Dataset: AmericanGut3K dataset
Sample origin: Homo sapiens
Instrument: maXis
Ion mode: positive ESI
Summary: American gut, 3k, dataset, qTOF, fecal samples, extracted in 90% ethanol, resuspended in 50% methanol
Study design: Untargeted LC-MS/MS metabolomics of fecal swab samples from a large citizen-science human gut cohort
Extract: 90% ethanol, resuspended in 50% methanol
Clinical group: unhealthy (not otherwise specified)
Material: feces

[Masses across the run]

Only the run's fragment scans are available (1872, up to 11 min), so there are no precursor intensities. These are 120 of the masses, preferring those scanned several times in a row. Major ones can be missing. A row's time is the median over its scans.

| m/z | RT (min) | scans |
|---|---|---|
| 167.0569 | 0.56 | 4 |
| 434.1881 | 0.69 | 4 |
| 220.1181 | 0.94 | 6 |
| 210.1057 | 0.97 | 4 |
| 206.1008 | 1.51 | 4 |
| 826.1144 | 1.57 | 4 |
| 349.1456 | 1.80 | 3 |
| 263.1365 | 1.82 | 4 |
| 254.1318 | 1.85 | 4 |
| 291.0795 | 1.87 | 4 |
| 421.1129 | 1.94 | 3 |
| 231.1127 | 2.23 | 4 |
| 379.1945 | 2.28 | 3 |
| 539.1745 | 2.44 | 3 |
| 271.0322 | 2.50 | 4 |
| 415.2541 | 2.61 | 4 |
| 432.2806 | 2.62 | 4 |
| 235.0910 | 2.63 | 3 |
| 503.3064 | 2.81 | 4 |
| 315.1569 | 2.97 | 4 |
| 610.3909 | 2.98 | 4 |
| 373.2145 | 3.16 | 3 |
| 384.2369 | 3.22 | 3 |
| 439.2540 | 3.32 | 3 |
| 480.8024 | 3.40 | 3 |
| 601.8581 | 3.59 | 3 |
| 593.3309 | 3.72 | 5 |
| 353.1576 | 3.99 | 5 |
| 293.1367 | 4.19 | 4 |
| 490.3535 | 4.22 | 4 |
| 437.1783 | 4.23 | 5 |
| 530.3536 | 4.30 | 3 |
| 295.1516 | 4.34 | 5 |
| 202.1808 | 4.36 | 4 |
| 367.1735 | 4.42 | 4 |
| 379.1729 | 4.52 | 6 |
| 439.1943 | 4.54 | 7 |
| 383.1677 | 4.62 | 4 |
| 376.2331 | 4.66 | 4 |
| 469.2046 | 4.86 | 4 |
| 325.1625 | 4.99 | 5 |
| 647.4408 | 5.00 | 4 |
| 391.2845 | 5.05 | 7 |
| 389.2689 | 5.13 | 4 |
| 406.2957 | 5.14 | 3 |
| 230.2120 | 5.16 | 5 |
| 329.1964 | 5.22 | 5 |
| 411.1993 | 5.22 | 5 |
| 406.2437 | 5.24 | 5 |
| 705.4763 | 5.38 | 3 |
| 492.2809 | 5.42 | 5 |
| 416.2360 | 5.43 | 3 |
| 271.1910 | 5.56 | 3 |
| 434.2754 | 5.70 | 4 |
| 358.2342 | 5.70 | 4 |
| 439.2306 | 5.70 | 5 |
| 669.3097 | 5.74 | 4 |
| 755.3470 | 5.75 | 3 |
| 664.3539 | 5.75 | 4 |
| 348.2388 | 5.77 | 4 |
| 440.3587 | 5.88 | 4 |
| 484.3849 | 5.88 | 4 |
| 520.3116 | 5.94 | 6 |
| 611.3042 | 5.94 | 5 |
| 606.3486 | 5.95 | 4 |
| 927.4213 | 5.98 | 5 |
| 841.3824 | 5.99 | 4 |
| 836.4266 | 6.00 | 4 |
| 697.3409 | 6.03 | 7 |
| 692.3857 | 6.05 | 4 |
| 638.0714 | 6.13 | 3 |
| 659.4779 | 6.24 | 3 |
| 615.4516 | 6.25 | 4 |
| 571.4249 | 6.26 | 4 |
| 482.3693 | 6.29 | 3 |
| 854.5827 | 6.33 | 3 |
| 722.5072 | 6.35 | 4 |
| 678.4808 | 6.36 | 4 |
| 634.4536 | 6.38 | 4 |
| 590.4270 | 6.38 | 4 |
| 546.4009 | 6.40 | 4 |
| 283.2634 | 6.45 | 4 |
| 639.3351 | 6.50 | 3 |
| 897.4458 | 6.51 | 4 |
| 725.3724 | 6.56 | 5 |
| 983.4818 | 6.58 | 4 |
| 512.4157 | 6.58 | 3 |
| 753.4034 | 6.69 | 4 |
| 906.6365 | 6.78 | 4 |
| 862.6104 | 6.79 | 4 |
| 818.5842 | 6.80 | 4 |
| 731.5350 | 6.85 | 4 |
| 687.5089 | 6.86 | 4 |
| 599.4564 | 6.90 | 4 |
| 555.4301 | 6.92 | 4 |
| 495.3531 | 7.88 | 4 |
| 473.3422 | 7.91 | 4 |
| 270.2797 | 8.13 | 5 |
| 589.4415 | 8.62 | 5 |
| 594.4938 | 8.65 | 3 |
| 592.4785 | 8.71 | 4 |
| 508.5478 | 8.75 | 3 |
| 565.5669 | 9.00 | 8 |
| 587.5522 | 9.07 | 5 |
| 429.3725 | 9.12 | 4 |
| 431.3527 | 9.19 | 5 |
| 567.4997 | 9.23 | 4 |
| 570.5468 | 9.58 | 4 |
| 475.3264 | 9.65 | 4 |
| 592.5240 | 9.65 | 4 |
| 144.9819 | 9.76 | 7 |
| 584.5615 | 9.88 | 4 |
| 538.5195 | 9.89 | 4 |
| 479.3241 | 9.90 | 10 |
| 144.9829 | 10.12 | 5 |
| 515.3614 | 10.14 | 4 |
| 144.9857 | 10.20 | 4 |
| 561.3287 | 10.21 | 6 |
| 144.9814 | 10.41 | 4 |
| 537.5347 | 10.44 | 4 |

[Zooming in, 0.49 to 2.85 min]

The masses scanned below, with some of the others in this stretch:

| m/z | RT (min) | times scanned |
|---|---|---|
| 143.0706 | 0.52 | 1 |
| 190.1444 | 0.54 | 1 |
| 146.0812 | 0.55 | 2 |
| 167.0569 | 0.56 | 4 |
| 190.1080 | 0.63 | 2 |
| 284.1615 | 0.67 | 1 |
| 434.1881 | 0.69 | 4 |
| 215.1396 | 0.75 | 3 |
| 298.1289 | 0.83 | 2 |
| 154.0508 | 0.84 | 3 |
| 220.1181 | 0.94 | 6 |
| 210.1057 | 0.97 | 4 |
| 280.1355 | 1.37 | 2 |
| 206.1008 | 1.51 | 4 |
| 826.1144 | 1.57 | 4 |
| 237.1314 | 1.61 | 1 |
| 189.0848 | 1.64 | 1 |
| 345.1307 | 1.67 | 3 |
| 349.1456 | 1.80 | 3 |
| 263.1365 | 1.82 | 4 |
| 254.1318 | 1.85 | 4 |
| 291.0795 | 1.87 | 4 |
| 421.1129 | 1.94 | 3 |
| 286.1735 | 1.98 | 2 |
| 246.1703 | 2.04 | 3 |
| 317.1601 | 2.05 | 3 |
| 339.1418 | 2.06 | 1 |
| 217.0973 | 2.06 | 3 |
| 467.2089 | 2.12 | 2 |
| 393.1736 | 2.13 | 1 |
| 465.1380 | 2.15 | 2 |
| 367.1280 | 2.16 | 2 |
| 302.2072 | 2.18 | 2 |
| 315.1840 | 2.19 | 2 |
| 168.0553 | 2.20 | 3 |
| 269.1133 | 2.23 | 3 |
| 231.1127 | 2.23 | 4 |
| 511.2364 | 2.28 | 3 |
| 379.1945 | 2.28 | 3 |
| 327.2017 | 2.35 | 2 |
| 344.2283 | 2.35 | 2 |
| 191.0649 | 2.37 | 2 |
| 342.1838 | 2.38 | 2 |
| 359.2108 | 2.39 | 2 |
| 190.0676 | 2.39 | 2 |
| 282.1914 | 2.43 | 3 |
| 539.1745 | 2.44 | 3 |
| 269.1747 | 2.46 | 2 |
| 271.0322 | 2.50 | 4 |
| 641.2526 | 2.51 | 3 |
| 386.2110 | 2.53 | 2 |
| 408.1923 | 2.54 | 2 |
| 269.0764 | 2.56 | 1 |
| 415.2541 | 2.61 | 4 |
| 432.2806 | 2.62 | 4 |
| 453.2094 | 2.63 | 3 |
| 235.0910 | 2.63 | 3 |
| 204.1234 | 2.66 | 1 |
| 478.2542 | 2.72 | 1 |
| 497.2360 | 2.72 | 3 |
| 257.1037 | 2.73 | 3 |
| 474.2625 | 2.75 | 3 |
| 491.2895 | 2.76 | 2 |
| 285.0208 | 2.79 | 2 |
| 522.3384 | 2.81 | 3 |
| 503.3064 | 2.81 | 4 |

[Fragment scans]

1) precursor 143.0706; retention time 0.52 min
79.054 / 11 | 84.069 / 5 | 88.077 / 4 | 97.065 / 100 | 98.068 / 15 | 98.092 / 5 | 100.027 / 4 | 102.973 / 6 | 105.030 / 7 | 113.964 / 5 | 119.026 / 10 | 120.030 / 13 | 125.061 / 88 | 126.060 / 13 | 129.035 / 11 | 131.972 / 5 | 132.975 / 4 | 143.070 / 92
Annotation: Mass differences fit H2O to 125.061, CH2O2 to 97.065, CH2O2 + H2O to 79.054. Composition C7H11O3+; not identified further. A better scan would help confirm this.

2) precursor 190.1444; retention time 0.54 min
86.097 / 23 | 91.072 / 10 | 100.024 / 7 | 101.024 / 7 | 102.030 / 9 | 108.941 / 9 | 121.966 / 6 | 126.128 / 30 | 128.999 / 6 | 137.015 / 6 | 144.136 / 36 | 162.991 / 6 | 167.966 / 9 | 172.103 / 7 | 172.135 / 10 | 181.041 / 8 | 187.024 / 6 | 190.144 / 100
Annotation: Mass differences fit H2O to 172.135, CH2O2 + H2O to 126.128. C9H20NO3+; most likely C9H19NO3 as [M+H]+. No structure assigned.

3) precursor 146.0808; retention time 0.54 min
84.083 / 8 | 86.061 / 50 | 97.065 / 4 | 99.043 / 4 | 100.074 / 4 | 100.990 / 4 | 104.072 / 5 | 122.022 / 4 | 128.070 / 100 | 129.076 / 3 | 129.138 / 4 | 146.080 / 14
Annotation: Mass differences fit H2O to 128.070. C6H12NO3+; most likely C6H11NO3 as [M+H]+. No structure assigned.

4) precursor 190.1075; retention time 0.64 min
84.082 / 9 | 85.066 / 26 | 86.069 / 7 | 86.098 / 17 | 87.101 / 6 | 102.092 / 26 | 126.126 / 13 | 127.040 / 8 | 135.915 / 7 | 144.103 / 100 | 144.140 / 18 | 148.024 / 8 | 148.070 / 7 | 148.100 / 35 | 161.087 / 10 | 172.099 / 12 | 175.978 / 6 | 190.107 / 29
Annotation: Composition C8H16NO4+; not identified further. A better scan would help confirm this.

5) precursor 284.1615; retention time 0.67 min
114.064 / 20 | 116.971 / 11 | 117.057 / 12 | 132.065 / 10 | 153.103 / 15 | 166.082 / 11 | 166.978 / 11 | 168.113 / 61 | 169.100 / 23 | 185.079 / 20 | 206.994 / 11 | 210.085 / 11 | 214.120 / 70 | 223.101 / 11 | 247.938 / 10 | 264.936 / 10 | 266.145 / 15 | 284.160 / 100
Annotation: Low-mass fragments fit 132.065 C5H10NO3+. Candidate ion formulas, none certain: C11H27NO5P+, score 0.18.

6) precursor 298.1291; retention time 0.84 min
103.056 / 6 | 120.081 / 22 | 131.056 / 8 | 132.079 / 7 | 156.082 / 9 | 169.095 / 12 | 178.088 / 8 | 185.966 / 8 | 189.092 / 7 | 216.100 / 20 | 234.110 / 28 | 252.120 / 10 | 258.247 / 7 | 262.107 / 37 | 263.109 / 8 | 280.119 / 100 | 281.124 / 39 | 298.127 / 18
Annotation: C14H20NO6+; most likely C14H19NO6 as [M+H]+. No structure assigned.
Structure candidates for C14H19NO6 [M+H]+, most likely first:
O=C(O)C(Cc1ccccc1)NCC(=O)C(O)C(O)CO (0.20)
O=C(O)C(Cc1ccccc1)NCC1(O)OCC(O)C1O (0.09)
something else (0.71)

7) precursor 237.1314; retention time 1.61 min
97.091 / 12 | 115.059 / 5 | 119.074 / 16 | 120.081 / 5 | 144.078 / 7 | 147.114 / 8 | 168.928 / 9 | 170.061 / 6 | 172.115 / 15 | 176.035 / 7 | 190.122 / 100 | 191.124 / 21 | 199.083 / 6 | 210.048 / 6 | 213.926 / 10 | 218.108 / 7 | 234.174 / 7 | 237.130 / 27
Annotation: C13H18NO3+; most likely C13H17NO3 as [M+H]+. No structure assigned. What was isolated is the M+1 isotope of that ion.

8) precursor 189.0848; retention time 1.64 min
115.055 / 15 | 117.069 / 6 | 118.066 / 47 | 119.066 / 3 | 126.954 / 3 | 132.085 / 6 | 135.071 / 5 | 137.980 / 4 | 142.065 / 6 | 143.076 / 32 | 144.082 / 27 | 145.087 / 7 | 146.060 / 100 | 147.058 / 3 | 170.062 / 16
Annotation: Unknown.

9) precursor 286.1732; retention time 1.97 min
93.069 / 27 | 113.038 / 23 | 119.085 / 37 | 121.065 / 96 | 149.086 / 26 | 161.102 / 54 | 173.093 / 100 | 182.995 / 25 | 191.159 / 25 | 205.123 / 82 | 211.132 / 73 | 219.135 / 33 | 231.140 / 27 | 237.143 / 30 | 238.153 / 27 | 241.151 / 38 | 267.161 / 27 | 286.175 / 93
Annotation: Mass differences fit CH3NO to 241.151. Low-mass fragments fit 119.085 C9H11+.

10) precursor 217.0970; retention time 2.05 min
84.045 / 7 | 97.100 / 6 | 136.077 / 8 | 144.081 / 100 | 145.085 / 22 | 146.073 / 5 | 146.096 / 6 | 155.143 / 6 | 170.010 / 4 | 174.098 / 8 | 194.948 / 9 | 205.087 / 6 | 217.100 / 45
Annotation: C12H13N2O2+; most likely C12H12N2O2 as [M+H]+. No structure assigned.

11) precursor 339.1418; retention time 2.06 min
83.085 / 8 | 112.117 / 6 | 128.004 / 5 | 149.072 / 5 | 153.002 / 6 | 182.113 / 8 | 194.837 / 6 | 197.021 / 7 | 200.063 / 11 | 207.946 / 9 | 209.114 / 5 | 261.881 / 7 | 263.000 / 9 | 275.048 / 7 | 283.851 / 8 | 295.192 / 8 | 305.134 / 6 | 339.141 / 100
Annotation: Ion formula probably C15H24NaO7+. This ion alone may not settle the call.

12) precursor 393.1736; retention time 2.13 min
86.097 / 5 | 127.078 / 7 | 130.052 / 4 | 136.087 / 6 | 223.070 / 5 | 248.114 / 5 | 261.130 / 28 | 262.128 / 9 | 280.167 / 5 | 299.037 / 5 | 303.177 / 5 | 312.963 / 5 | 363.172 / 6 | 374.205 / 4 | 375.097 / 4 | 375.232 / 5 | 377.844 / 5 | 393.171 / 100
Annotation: Mass differences fit C5H8O4 to 261.130. Low-mass fragments fit 86.097 C5H12N+. Possible markers: 86.097 (leucine or isoleucine immonium).

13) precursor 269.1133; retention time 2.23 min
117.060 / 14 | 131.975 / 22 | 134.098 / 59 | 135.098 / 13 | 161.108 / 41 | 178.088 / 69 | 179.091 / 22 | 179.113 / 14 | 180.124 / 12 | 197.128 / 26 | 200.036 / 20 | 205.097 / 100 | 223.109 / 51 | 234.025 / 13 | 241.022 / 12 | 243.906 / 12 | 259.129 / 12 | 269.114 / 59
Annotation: Mass differences fit CH2O2 + H2O to 205.097. Ion formula probably C12H17N2O5+. A better scan would help confirm this.

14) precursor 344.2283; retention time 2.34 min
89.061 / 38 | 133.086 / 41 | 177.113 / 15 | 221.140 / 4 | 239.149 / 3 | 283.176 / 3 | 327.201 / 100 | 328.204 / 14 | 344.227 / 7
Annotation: C14H30O8, seen as [M+NH4]+; assigned to heptaethylene glycol, OCCOCCOCCOCCOCCOCCOCCO. Class: Organooxygen compounds.
Structure candidates for C14H30O8 [M+NH4]+, most likely first:
heptaethylene glycol, OCCOCCOCCOCCOCCOCCOCCO (0.97)
something else (0.03)

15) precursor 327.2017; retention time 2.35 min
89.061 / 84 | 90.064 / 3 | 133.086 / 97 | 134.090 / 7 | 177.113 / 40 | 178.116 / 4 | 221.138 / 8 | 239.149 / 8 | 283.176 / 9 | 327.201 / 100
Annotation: Comes out with scan 14, and the two masses fit one molecule, C14H30O8, as [M+NH4]+ there and [M+H]+ here. C14H30O8, seen as [M+H]+; assigned to heptaethylene glycol, OCCOCCOCCOCCOCCOCCOCCO. Class: Organooxygen compounds.
Structure candidates for C14H30O8 [M+H]+, most likely first:
heptaethylene glycol, OCCOCCOCCOCCOCCOCCOCCO (0.96)
something else (0.04)

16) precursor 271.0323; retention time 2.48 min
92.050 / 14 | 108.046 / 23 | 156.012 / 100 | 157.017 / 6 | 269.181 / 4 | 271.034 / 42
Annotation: [M+H]+, C9H10N4O2S2, S(=O)(=O)(Nc1nnc(C)s1)c1ccc(N)cc1, sulfamethizole [level 2] Isomers are not excluded. (Benzenoids / Benzene and substituted derivatives)

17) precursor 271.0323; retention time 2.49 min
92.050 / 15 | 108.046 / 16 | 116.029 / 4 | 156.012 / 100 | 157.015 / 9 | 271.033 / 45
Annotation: [M+H]+ of sulfamethizole (C9H10N4O2S2); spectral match. Cc1nnc(NS(=O)(=O)c2ccc(N)cc2)s1 Isomers are not excluded.

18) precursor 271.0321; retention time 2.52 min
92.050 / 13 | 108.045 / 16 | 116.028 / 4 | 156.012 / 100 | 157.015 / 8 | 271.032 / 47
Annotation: Putatively sulfamethizole (C9H10N4O2S2, [M+H]+): Cc1nnc(NS(=O)(=O)c2ccc(N)cc2)s1. Class: Benzenoids > Benzene and substituted derivatives.

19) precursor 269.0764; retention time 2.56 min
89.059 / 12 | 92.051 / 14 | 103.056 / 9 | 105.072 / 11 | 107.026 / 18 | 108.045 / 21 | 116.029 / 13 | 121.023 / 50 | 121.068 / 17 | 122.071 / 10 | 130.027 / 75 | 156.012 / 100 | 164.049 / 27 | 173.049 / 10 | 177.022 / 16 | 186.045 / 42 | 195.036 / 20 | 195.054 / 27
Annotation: Low-mass fragments fit 122.071 C6H8N3+, 108.045 C6H6NO+, 89.059 C4H9O2+.

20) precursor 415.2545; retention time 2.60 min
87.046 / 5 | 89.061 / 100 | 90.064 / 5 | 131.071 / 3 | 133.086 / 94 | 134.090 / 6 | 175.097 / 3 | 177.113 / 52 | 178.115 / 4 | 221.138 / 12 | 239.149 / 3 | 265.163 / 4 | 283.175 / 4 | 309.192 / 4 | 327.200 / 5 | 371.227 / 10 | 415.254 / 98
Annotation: Neutral formula C18H38O10 ([M+H]+); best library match Nonaethylene glycol, SMILES OCCOCCOCCOCCOCCOCCOCCOCCOCCO. Belongs to Organic oxygen compounds / Organooxygen compounds.

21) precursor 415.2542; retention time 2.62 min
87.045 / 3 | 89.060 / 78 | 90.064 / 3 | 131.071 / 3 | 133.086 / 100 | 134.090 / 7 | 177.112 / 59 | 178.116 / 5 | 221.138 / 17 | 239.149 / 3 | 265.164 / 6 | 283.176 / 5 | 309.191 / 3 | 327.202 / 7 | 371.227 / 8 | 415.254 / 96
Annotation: Nonaethylene glycol, C18H38O10, [M+H]+, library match (level 2). SMILES OCCOCCOCCOCCOCCOCCOCCOCCOCCO No standard was run, so an isomer is possible.

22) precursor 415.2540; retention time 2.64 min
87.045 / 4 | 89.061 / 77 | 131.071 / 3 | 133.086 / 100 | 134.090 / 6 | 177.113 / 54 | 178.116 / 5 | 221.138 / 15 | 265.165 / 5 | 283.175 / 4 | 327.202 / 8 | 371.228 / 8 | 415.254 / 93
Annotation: Neutral formula C18H38O10 ([M+H]+); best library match Nonaethylene glycol, SMILES OCCOCCOCCOCCOCCOCCOCCOCCOCCO. Stereochemistry is not determined. Compound class: Organic oxygen compounds > Organooxygen compounds.

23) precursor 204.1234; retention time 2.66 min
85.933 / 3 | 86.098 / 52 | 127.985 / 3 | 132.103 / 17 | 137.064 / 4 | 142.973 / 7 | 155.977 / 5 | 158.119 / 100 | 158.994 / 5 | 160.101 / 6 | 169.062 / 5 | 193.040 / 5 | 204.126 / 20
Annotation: Mass differences fit CH2O2 to 158.119. Ion formula probably C9H18NO4+. A better scan would help confirm this.

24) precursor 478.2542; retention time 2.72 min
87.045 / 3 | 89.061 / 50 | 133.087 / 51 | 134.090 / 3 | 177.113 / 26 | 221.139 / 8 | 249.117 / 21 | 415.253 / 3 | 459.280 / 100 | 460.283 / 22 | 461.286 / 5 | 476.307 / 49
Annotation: Low-mass fragments fit 89.061 C4H9O2+. Possible markers: 89.061 (polyethylene glycol unit).

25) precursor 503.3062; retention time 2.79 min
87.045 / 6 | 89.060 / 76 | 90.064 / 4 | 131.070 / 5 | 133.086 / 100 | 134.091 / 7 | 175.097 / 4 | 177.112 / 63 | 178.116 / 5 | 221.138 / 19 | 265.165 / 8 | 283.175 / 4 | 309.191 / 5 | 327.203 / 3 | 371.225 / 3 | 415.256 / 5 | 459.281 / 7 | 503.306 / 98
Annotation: [M+H]+, C22H46O12, OCCOCCOCCOCCOCCOCCOCCOCCOCCOCCOCCO, undecaethylene glycol [level 2] A positional isomer or stereoisomer could give the same spectrum. Belongs to Organic oxygen compounds > Organooxygen compounds.

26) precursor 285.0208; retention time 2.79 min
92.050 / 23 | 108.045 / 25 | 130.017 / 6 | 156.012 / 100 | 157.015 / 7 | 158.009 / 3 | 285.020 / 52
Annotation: [M+H]+ of Sulfachloropyridazine (C10H9ClN4O2S); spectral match. Nc1ccc(S(=O)(=O)Nc2ccc(Cl)nn2)cc1 The isomer Sulfaclozine (Nc1ccc(S(=O)(=O)Nc2cncc(Cl)n2)cc1) fits about as well. Compound class: Benzenoids / Benzene and substituted derivatives.

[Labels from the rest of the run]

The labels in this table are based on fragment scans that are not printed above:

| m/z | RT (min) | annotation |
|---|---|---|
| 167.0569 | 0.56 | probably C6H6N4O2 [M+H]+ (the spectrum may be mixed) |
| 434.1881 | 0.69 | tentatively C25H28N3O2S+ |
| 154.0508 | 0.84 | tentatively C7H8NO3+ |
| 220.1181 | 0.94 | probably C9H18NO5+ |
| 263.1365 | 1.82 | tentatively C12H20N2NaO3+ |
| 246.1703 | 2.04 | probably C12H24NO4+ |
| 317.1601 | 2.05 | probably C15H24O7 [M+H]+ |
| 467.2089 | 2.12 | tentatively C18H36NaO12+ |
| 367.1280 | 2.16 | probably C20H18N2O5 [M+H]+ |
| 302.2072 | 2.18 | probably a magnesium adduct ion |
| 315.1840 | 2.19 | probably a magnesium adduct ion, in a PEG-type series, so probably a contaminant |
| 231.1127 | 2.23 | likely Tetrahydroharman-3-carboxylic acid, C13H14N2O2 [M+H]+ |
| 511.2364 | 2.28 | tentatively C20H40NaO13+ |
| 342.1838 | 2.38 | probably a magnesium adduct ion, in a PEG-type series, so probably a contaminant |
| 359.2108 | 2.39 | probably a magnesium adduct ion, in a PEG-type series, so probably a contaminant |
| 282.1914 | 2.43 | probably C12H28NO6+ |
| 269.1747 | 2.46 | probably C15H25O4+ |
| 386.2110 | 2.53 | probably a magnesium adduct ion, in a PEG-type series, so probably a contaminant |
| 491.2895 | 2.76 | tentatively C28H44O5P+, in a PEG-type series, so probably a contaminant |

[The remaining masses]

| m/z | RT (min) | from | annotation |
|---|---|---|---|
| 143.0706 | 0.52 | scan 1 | probably C7H11O3+ |
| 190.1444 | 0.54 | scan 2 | probably C9H19NO3 [M+H]+ |
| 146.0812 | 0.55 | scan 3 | probably C6H11NO3 [M+H]+ |
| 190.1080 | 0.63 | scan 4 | probably C8H16NO4+ |
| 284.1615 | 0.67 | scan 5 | not assigned |
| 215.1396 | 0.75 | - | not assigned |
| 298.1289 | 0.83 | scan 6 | probably C14H19NO6 [M+H]+ |
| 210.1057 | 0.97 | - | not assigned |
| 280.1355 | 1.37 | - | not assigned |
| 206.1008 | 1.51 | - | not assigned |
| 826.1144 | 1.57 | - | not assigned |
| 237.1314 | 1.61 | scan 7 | perhaps an isotope peak of C13H18NO3+ |
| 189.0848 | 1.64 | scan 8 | not assigned |
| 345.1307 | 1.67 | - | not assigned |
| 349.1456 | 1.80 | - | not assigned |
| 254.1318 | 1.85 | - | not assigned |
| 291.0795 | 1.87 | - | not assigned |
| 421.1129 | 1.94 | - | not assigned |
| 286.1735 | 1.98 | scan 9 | not assigned |
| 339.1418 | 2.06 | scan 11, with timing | probably [M+Na]+ of the molecule that gives 317.1601 (C15H24O7) |
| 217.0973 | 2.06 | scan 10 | probably C12H12N2O2 [M+H]+ |
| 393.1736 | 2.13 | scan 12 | not assigned |
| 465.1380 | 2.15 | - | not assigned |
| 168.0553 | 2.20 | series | probably an ethoxylated polymer, in a series 44.026 Da apart in neutral mass |
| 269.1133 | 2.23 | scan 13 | tentatively C12H17N2O5+ |
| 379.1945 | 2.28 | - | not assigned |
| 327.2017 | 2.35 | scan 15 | heptaethylene glycol, C14H30O8 [M+H]+, usually a lab contaminant |
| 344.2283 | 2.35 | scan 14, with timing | probably [M+NH4]+ of the molecule that gives 327.2017 (heptaethylene glycol), usually a lab contaminant |
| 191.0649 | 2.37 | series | probably an ethoxylated polymer, in a series 44.026 Da apart in neutral mass |
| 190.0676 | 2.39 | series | probably an ethoxylated polymer, in a series 44.026 Da apart in neutral mass |
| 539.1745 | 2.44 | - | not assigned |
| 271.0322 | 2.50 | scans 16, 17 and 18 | putatively sulfamethizole, C9H10N4O2S2 [M+H]+, often an added standard |
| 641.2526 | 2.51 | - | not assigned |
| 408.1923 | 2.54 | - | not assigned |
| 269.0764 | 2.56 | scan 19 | not assigned |
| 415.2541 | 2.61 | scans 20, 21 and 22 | putatively Nonaethylene glycol, C18H38O10 [M+H]+, usually a lab contaminant |
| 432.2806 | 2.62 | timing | probably [M+NH4]+ of the molecule that gives 415.2541 (putatively Nonaethylene glycol), usually a lab contaminant |
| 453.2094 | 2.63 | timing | probably [M+K]+ of the molecule that gives 415.2541 (putatively Nonaethylene glycol), usually a lab contaminant |
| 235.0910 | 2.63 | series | probably an ethoxylated polymer, in a series 44.026 Da apart in neutral mass |
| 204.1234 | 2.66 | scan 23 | tentatively C9H18NO4+ |
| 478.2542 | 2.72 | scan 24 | not assigned |
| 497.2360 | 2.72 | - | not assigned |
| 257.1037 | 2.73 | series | probably an ethoxylated polymer, in a series 44.026 Da apart in neutral mass |
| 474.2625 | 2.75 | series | probably an ethoxylated polymer, in a series 44.026 Da apart in neutral mass |
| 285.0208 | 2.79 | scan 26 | putatively Sulfachloropyridazine or an isomer, C10H9ClN4O2S [M+H]+, often an added standard |
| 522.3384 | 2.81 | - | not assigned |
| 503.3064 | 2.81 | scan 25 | putatively undecaethylene glycol, C22H46O12 [M+H]+, usually a lab contaminant |

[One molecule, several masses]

- At 2.05 min, 2 masses probably come from one molecule, C15H24O7: 317.1601 [M+H]+ and 339.1418 [M+Na]+.
- At 2.35 min, 2 masses probably come from one molecule, heptaethylene glycol (C14H30O8), usually a lab contaminant: 327.2017 [M+H]+ and 344.2283 [M+NH4]+.
- At 2.61 min, 3 masses probably come from one molecule, putatively Nonaethylene glycol (C18H38O10), usually a lab contaminant: 415.2541 [M+H]+, 432.2806 [M+NH4]+ and 453.2094 [M+K]+.